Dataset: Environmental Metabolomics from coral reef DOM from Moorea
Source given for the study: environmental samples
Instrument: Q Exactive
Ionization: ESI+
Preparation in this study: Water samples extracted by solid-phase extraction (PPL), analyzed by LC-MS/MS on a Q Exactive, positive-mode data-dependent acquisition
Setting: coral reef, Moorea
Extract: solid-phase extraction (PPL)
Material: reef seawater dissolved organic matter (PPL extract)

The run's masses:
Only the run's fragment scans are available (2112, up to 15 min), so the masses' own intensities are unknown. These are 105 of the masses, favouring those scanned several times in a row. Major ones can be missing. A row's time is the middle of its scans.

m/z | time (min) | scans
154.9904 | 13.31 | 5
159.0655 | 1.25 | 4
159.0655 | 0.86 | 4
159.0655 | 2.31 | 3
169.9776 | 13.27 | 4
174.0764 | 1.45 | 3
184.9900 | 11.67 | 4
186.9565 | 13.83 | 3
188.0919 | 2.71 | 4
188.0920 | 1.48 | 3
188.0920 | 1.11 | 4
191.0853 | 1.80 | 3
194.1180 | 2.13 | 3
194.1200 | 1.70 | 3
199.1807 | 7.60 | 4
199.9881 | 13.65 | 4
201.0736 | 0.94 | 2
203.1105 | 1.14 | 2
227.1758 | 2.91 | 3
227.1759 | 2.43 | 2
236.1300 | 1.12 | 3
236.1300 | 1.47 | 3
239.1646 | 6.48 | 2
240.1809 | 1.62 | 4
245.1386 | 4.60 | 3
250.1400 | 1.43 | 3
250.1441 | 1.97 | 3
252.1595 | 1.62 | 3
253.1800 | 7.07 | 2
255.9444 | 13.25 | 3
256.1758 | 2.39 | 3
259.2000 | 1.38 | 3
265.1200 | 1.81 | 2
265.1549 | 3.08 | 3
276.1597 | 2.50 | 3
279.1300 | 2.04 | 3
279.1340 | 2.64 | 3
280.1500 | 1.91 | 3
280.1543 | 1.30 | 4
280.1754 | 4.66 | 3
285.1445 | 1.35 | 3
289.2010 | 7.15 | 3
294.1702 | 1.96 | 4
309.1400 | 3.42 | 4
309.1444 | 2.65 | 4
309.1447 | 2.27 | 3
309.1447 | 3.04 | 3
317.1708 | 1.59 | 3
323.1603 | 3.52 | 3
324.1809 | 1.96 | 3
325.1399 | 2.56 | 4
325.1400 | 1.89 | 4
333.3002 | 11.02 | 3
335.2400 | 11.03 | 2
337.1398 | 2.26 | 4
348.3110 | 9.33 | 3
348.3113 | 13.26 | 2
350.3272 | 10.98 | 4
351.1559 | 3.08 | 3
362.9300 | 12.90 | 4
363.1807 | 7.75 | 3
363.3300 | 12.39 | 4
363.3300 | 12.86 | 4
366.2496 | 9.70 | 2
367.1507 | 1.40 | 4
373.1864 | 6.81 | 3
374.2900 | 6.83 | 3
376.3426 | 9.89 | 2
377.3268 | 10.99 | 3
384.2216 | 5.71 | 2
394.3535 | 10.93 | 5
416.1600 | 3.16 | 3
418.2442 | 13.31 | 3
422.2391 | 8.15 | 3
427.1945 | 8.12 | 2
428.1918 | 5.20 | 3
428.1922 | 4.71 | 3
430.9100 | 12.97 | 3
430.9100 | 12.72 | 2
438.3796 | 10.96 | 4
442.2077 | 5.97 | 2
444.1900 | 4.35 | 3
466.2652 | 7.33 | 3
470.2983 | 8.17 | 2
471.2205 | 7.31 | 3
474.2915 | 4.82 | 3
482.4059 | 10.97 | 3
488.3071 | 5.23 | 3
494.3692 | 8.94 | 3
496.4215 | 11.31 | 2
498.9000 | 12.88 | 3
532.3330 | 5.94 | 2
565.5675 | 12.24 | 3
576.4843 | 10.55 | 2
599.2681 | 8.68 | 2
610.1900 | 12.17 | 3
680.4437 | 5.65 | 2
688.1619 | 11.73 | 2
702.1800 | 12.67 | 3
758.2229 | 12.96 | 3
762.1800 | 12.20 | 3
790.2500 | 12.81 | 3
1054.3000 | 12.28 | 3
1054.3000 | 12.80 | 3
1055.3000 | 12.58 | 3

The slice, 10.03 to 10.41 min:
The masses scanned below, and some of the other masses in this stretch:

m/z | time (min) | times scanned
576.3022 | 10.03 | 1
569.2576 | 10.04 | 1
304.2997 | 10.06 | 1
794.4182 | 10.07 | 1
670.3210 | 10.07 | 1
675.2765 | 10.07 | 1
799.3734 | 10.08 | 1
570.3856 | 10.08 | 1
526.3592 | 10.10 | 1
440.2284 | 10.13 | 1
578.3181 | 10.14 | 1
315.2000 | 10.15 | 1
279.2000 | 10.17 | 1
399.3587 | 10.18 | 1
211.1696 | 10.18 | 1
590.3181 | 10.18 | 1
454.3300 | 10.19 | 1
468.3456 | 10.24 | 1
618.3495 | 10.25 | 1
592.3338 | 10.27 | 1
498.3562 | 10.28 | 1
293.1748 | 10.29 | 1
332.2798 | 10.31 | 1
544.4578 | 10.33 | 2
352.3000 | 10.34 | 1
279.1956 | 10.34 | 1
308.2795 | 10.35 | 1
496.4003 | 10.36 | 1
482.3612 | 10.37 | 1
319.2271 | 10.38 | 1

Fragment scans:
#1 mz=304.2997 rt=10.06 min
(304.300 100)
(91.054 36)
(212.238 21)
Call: Benzododecinium, CCCCCCCCCCCC[N+](C)(C)Cc1ccccc1 or a close isomer (C21H38N, [M]+). Confidence 0.97.
Peak assignments: 304.300 = precursor | 212.238 = C14H30N+ (C7H8 lost) | 91.054 = C7H7+

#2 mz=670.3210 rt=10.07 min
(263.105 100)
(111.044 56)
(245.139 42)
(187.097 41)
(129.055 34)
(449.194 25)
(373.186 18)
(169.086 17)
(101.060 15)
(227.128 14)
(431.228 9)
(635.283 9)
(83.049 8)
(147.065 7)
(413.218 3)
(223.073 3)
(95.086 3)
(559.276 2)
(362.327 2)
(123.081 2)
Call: By mass alone: 169.086 C9H13O3+, 147.065 C6H11O4+, 129.055 C6H9O3+, 111.044 C6H7O2+, 101.060 C5H9O2+, 83.049 C5H7O+. Formula candidates: C29H53NO14P+, score 0.49; C34H49NNaO11+, score 0.10.

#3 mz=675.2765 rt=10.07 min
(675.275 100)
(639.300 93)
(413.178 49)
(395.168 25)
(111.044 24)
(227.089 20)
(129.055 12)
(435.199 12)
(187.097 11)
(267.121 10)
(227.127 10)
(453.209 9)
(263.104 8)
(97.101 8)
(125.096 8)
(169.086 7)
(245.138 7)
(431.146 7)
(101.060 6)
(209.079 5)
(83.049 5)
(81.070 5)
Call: Precursor loses HCl to 639.300. By mass alone: 169.086 C9H13O3+, 129.055 C6H9O3+, 125.096 C8H13O+, 111.044 C6H7O2+, 101.060 C5H9O2+, 97.101 C7H13+, 83.049 C5H7O+, 81.070 C6H9+.

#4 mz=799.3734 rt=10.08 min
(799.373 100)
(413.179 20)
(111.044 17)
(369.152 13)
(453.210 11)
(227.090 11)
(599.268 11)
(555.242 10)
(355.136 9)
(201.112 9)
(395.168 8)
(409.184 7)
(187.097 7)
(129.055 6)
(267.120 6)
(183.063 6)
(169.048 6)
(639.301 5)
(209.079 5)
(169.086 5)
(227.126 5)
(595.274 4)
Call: Likely formula C37H60O17 ([M+Na]+, ion C37H60NaO17+). Confidence 0.75.
Peak assignments: 799.373 = precursor | 599.268 = C27H44NaO13+ | 555.242 = C25H40NaO12+ | 453.210 = C21H34NaO9+ | 413.179 = C18H30NaO9+ | 409.184 = C19H30NaO8+ | 395.168 = C18H28NaO8+ | 369.152 = C16H26NaO8+ | 355.136 = C15H24NaO8+ | 267.120 = C12H20NaO5+ | 227.126 = C10H20NaO4+ | 227.090 = C9H16NaO5+ | 209.079 = C9H14NaO4+ | 201.112 = C10H17O4+ | 187.097 = C9H15O4+ | 183.063 = C7H12NaO4+ | 169.086 = C9H13O3+ | 169.048 = C6H10NaO4+ | 129.055 = C6H9O3+ | 111.044 = C6H7O2+

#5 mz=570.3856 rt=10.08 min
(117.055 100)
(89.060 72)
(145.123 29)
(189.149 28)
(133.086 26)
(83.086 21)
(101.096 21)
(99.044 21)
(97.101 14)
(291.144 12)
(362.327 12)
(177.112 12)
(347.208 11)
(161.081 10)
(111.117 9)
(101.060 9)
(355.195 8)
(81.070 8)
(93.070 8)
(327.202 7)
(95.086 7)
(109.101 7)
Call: Likely formula C27H52O11 ([M+NH4]+, ion C27H56NO11+). Confidence 0.99.
Peak assignments: 362.327 = C20H44NO4+ | 327.202 = C14H31O8+ | 291.144 = C13H23O7+ | 189.149 = C10H21O3+ | 177.112 = C8H17O4+ | 161.081 = C7H13O4+ | 145.123 = C8H17O2+ | 133.086 = C6H13O3+ | 117.055 = C5H9O3+ | 111.117 = C8H15+ | 109.101 = C8H13+ | 101.096 = C6H13O+ | 101.060 = C5H9O2+ | 99.044 = C5H7O2+ | 97.101 = C7H13+ | 95.086 = C7H11+ | 93.070 = C7H9+ | 89.060 = C4H9O2+ | 83.086 = C6H11+ | 81.070 = C6H9+

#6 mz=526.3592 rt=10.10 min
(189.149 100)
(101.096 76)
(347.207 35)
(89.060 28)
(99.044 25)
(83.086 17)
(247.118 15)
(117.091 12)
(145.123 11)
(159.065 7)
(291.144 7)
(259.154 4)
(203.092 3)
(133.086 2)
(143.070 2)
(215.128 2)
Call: Tentatively bis[2-[2-(2-butoxyethoxy)ethoxy]ethyl] pentanedioate, CCCCOCCOCCOCCOC(=O)CCCC(=O)OCCOCCOCCOCCCC or a related isomer (C25H48O10, [M+NH4]+). Confidence 0.50.
Peak assignments: 247.118 = C11H19O6+ | 189.149 = C10H21O3+ | 159.065 = C7H11O4+ | 145.123 = C8H17O2+ | 117.091 = C6H13O2+ | 101.096 = C6H13O+ | 99.044 = C5H7O2+ | 89.060 = C4H9O2+ | 83.086 = C6H11+
Possible structures for C25H48O10 [M+NH4]+ (probability): bis[2-[2-(2-butoxyethoxy)ethoxy]ethyl] pentanedioate, CCCCOCCOCCOCCOC(=O)CCCC(=O)OCCOCCOCCOCCCC (18%) | other (82%)

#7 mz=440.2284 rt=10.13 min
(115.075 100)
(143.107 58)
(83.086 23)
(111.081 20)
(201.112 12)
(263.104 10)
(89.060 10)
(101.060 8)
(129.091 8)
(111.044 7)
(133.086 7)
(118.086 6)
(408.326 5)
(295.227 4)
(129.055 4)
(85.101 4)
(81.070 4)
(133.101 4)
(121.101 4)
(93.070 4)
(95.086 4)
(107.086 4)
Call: Best ion formula, uncertain: C22H34NO8+. This ion alone may not settle the call. Confidence 0.53.
Peak assignments: 295.227 = C18H31O3+ | 201.112 = C10H17O4+ | 143.107 = C8H15O2+ | 133.086 = C6H13O3+ | 129.091 = C7H13O2+ | 129.055 = C6H9O3+ | 115.075 = C6H11O2+ | 111.081 = C7H11O+ | 111.044 = C6H7O2+ | 101.060 = C5H9O2+ | 89.060 = C4H9O2+ | 85.101 = C6H13+ | 83.086 = C6H11+

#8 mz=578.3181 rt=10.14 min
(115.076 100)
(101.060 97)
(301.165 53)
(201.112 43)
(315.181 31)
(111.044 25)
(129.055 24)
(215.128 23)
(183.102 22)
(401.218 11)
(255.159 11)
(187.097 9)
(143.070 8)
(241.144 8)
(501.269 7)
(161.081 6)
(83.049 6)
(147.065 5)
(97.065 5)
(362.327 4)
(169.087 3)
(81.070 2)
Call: Likely formula C27H44O12 ([M+NH4]+, ion C27H48NO12+). Confidence 0.94. Class: Carboxylic acids and derivatives.
Peak assignments: 501.269 = C25H41O10+ (C2H7NO2 lost) | 401.218 = C20H33O8+ | 362.327 = C20H44NO4+ | 315.181 = C16H27O6+ | 301.165 = C15H25O6+ | 255.159 = C14H23O4+ | 241.144 = C13H21O4+ | 215.128 = C11H19O4+ | 201.112 = C10H17O4+ | 187.097 = C9H15O4+ | 183.102 = C10H15O3+ | 161.081 = C7H13O4+ | 147.065 = C6H11O4+ | 143.070 = C7H11O3+ | 129.055 = C6H9O3+ | 115.076 = C6H11O2+ | 111.044 = C6H7O2+ | 101.060 = C5H9O2+ | 97.065 = C6H9O+ | 83.049 = C5H7O+

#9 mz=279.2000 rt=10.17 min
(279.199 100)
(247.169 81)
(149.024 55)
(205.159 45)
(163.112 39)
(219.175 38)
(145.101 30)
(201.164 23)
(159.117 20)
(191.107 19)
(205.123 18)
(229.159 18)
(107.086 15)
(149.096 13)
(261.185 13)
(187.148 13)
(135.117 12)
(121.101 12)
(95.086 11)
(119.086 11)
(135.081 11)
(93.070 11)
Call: Unassigned.

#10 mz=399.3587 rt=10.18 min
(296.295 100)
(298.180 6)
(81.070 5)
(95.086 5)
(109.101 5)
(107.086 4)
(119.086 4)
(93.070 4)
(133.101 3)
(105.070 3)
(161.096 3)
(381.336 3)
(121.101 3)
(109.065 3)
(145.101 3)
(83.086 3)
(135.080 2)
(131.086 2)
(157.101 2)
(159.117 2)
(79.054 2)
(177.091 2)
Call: [M+H]+ of C23H46N2O3; probably pendecamaine, CCCCCCCCCCCCCCCC(=O)NCCC[N+](C)(C)CC(=O)[O-] or a near isomer. A better scan would help confirm this. Confidence 0.79.
Peak assignments: 296.295 = C19H38NO+ | 109.101 = C8H13+ | 107.086 = C8H11+ | 95.086 = C7H11+ | 81.070 = C6H9+

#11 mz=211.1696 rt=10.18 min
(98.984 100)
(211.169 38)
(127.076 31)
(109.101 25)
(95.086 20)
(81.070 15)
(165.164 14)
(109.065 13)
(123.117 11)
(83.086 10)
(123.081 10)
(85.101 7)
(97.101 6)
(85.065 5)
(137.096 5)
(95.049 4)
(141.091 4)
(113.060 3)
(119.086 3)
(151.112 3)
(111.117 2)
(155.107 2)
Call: Likely formula C13H22O2 ([M+H]+, ion C13H23O2+). Confidence 0.94.
Peak assignments: 211.169 = precursor | 165.164 = C12H21+ (CH2O2 lost) | 137.096 = C9H13O+ (C4H10O lost) | 127.076 = C7H11O2+ (C6H12 lost) | 123.117 = C9H15+ (C4H8O2 lost) | 123.081 = C8H11O+ (C5H12O lost) | 109.101 = C8H13+ | 109.065 = C7H9O+ | 97.101 = C7H13+ | 95.086 = C7H11+ | 85.101 = C6H13+ | 85.065 = C5H9O+ | 83.086 = C6H11+ | 81.070 = C6H9+

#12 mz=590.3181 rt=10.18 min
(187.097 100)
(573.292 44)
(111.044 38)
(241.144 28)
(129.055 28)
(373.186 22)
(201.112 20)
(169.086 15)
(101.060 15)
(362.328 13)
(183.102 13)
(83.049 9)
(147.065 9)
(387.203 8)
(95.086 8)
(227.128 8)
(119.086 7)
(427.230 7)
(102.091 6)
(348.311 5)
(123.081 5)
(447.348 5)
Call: The ion is C28H48NO12+. Confidence 0.97.
Peak assignments: 573.292 = C28H45O12+ (NH3 lost) | 387.203 = C19H31O8+ | 373.186 = C18H29O8+ | 362.328 = C20H44NO4+ | 348.311 = C19H42NO4+ | 241.144 = C13H21O4+ | 227.128 = C12H19O4+ | 201.112 = C10H17O4+ | 187.097 = C9H15O4+ | 183.102 = C10H15O3+ | 169.086 = C9H13O3+ | 147.065 = C6H11O4+ | 129.055 = C6H9O3+ | 123.081 = C8H11O+ | 119.086 = C9H11+ | 111.044 = C6H7O2+ | 101.060 = C5H9O2+ | 95.086 = C7H11+ | 83.049 = C5H7O+

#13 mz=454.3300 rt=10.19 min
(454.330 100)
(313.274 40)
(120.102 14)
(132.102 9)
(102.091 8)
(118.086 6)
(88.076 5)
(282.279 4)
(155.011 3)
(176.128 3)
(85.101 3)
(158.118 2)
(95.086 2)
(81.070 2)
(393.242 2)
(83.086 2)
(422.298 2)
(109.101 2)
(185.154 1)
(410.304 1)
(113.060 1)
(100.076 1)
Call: A weak lead: LPC O-14:0, C22H48NO6P, [M+H]+. The call may need more than this one scan. Confidence 0.54.
Peak assignments: 454.330 = precursor | 313.274 = C19H37O3+ | 282.279 = C18H36NO+ | 176.128 = C8H18NO3+ | 158.118 = C8H16NO2+ | 155.011 = C3H8O5P+ | 132.102 = C6H14NO2+ | 120.102 = C5H14NO2+ | 118.086 = C5H12NO2+ | 102.091 = C5H12NO+ | 95.086 = C7H11+ | 88.076 = C4H10NO+ | 85.101 = C6H13+ | 83.086 = C6H11+ | 81.070 = C6H9+

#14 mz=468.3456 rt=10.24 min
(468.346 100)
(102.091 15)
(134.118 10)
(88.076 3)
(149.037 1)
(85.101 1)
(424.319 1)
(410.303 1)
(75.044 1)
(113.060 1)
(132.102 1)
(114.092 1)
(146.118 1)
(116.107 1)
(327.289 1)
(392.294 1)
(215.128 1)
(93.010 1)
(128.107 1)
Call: Best ion formula, uncertain: C23H51NO6P+. Confidence 0.63.
Peak assignments: 468.346 = precursor | 424.319 = C21H47NO5P+ (C2H4O lost) | 410.303 = C20H45NO5P+ (C3H6O lost) | 327.289 = C20H39O3+ | 149.037 = C5H10O3P+ | 146.118 = C7H16NO2+ | 134.118 = C6H16NO2+ | 132.102 = C6H14NO2+ | 116.107 = C6H14NO+ | 114.092 = C6H12NO+ | 113.060 = C6H9O2+ | 102.091 = C5H12NO+ | 88.076 = C4H10NO+ | 85.101 = C6H13+ | 75.044 = C3H7O2+

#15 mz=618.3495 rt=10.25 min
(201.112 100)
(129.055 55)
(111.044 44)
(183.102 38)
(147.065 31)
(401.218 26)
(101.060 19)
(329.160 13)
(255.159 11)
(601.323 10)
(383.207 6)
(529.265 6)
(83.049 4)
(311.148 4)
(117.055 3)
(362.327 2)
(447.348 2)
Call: [M+NH4]+ of C30H48O12, probably (AA-BD)3 cyclic, O=C1CCCCC(=O)OCCCCOC(=O)CCCCC(=O)OCCCCOC(=O)CCCCC(=O)OCCCCO1. Confidence 0.82.
Peak assignments: 601.323 = C30H49O12+ (NH3 lost) | 529.265 = C26H41O11+ (C4H11NO lost) | 401.218 = C20H33O8+ | 383.207 = C20H31O7+ | 329.160 = C16H25O7+ | 255.159 = C14H23O4+ | 201.112 = C10H17O4+ | 183.102 = C10H15O3+ | 147.065 = C6H11O4+ | 129.055 = C6H9O3+ | 111.044 = C6H7O2+ | 101.060 = C5H9O2+
Possible structures for C30H48O12 [M+NH4]+ (probability): (AA-BD)3 cyclic, O=C1CCCCC(=O)OCCCCOC(=O)CCCCC(=O)OCCCCOC(=O)CCCCC(=O)OCCCCO1 (82%) | other (18%)

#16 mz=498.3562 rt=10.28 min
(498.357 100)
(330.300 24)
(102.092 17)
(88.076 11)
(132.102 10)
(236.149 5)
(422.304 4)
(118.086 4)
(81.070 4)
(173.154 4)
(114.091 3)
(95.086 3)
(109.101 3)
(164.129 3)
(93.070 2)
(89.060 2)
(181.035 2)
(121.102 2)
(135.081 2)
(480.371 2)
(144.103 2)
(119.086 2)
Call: By mass alone: 173.154 C10H21O2+, 164.129 C7H18NO3+, 135.081 C9H11O+, 132.102 C6H14NO2+, 121.102 C9H13+, 119.086 C9H11+, 118.086 C5H12NO2+, 114.091 C6H12NO+, 109.101 C8H13+, 102.092 C5H12NO+, 95.086 C7H11+, 93.070 C7H9+, 89.060 C4H9O2+, 88.076 C4H10NO+, 81.070 C6H9+. Formula candidates: C24H53NO7P+, score 0.31.

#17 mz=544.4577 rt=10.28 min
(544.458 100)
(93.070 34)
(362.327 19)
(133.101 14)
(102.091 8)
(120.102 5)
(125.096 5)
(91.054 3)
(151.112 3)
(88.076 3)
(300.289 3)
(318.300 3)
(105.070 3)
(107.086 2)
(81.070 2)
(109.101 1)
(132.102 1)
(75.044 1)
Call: Best ion formula, uncertain: C31H62NO6+. Confidence 0.71.
Peak assignments: 544.458 = precursor | 362.327 = C20H44NO4+ | 318.300 = C18H40NO3+ | 300.289 = C18H38NO2+ | 151.112 = C10H15O+ | 133.101 = C10H13+ | 125.096 = C8H13O+ | 120.102 = C5H14NO2+ | 107.086 = C8H11+ | 105.070 = C8H9+ | 102.091 = C5H12NO+ | 93.070 = C7H9+ | 91.054 = C7H7+ | 88.076 = C4H10NO+ | 81.070 = C6H9+

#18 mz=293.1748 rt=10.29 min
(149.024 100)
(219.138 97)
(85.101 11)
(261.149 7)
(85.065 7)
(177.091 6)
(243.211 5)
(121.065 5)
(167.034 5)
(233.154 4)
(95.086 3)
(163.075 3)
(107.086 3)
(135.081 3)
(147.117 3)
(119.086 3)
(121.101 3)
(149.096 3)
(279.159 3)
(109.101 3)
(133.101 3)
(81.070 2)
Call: Likely formula C17H24O4 ([M+H]+, ion C17H25O4+). A better scan would help confirm this. Confidence 0.72.
Peak assignments: 261.149 = C16H21O3+ (CH4O lost) | 219.138 = C14H19O2+ (C3H6O2 lost) | 177.091 = C11H13O2+ | 167.034 = C8H7O4+ | 149.024 = C8H5O3+ | 121.065 = C8H9O+ | 85.101 = C6H13+ | 85.065 = C5H9O+

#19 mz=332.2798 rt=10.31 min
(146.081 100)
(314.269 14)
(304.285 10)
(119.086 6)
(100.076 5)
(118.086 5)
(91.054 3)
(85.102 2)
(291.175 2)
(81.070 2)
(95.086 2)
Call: The ion is C18H38NO4+. Confidence 0.98.
Peak assignments: 314.269 = C18H36NO3+ (H2O lost) | 304.285 = C17H38NO3+ (CO lost) | 146.081 = C6H12NO3+ | 119.086 = C9H11+ | 118.086 = C5H12NO2+ | 100.076 = C5H10NO+

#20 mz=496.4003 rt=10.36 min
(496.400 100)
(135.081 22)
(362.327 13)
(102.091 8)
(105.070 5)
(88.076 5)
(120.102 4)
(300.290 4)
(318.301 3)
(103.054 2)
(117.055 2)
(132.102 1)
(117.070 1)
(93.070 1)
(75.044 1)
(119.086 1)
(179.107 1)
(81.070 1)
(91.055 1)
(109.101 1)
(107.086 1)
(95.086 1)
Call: The ion is C29H54NO5+. Confidence 1.00.
Peak assignments: 496.400 = precursor | 362.327 = C20H44NO4+ | 318.301 = C18H40NO3+ | 300.290 = C18H38NO2+ | 179.107 = C11H15O2+ | 135.081 = C9H11O+ | 132.102 = C6H14NO2+ | 120.102 = C5H14NO2+ | 119.086 = C9H11+ | 117.070 = C9H9+ | 117.055 = C5H9O3+ | 105.070 = C8H9+ | 103.054 = C8H7+ | 102.091 = C5H12NO+ | 93.070 = C7H9+ | 91.055 = C7H7+ | 88.076 = C4H10NO+ | 81.070 = C6H9+ | 75.044 = C3H7O2+

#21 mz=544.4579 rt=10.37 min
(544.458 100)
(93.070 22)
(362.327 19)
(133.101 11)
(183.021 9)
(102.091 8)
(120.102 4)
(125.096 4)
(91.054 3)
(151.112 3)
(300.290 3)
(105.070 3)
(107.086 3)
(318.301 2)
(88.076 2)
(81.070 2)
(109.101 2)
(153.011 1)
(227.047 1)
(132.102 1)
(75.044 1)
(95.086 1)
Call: Best ion formula, uncertain: C31H62NO6+. Confidence 0.71.
Peak assignments: 544.458 = precursor | 362.327 = C20H44NO4+ | 318.301 = C18H40NO3+ | 300.290 = C18H38NO2+ | 151.112 = C10H15O+ | 133.101 = C10H13+ | 132.102 = C6H14NO2+ | 125.096 = C8H13O+ | 120.102 = C5H14NO2+ | 109.101 = C8H13+ | 107.086 = C8H11+ | 105.070 = C8H9+ | 102.091 = C5H12NO+ | 93.070 = C7H9+ | 91.054 = C7H7+ | 88.076 = C4H10NO+ | 81.070 = C6H9+ | 75.044 = C3H7O2+

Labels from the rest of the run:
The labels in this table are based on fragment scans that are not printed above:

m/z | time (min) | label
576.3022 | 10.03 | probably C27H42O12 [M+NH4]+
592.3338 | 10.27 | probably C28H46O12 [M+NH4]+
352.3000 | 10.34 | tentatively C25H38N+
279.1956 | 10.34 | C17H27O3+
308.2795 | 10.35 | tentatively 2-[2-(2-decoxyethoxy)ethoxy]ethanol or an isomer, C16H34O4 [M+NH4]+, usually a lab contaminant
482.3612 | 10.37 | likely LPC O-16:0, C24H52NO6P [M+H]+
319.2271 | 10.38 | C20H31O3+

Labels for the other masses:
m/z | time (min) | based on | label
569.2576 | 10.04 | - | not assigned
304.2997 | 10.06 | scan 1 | Benzododecinium or an isomer, C21H38N [M]+, usually a lab contaminant
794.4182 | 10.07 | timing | probably [M+NH4]+ of the molecule that gives 799.3734 (C37H60O17)
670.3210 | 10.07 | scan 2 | not assigned
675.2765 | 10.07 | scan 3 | not assigned
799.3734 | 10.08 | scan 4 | probably C37H60O17 [M+Na]+
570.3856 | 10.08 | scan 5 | probably C27H52O11 [M+NH4]+
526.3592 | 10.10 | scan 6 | tentatively bis[2-[2-(2-butoxyethoxy)ethoxy]ethyl] pentanedioate or an isomer, C25H48O10 [M+NH4]+, usually a lab contaminant
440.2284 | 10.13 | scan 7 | tentatively C22H34NO8+
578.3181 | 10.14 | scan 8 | probably C27H44O12 [M+NH4]+
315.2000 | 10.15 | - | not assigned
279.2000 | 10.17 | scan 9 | not assigned
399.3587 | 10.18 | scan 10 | likely pendecamaine or an isomer, C23H46N2O3 [M+H]+, usually a lab contaminant
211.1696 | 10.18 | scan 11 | probably C13H22O2 [M+H]+
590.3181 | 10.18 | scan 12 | C28H48NO12+
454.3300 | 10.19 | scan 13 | tentatively LPC O-14:0, C22H48NO6P [M+H]+
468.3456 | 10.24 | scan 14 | tentatively C23H51NO6P+
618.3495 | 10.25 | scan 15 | likely (AA-BD)3 cyclic, C30H48O12 [M+NH4]+, usually a lab contaminant
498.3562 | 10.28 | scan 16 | not assigned
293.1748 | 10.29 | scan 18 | probably C17H24O4 [M+H]+
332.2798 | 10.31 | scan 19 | C18H38NO4+
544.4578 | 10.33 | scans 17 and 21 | tentatively C31H62NO6+
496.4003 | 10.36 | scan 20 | C29H54NO5+

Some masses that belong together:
- At 10.08 min, 2 masses probably come from one molecule, C37H60O17: 799.3734 [M+Na]+ and 794.4182 [M+NH4]+.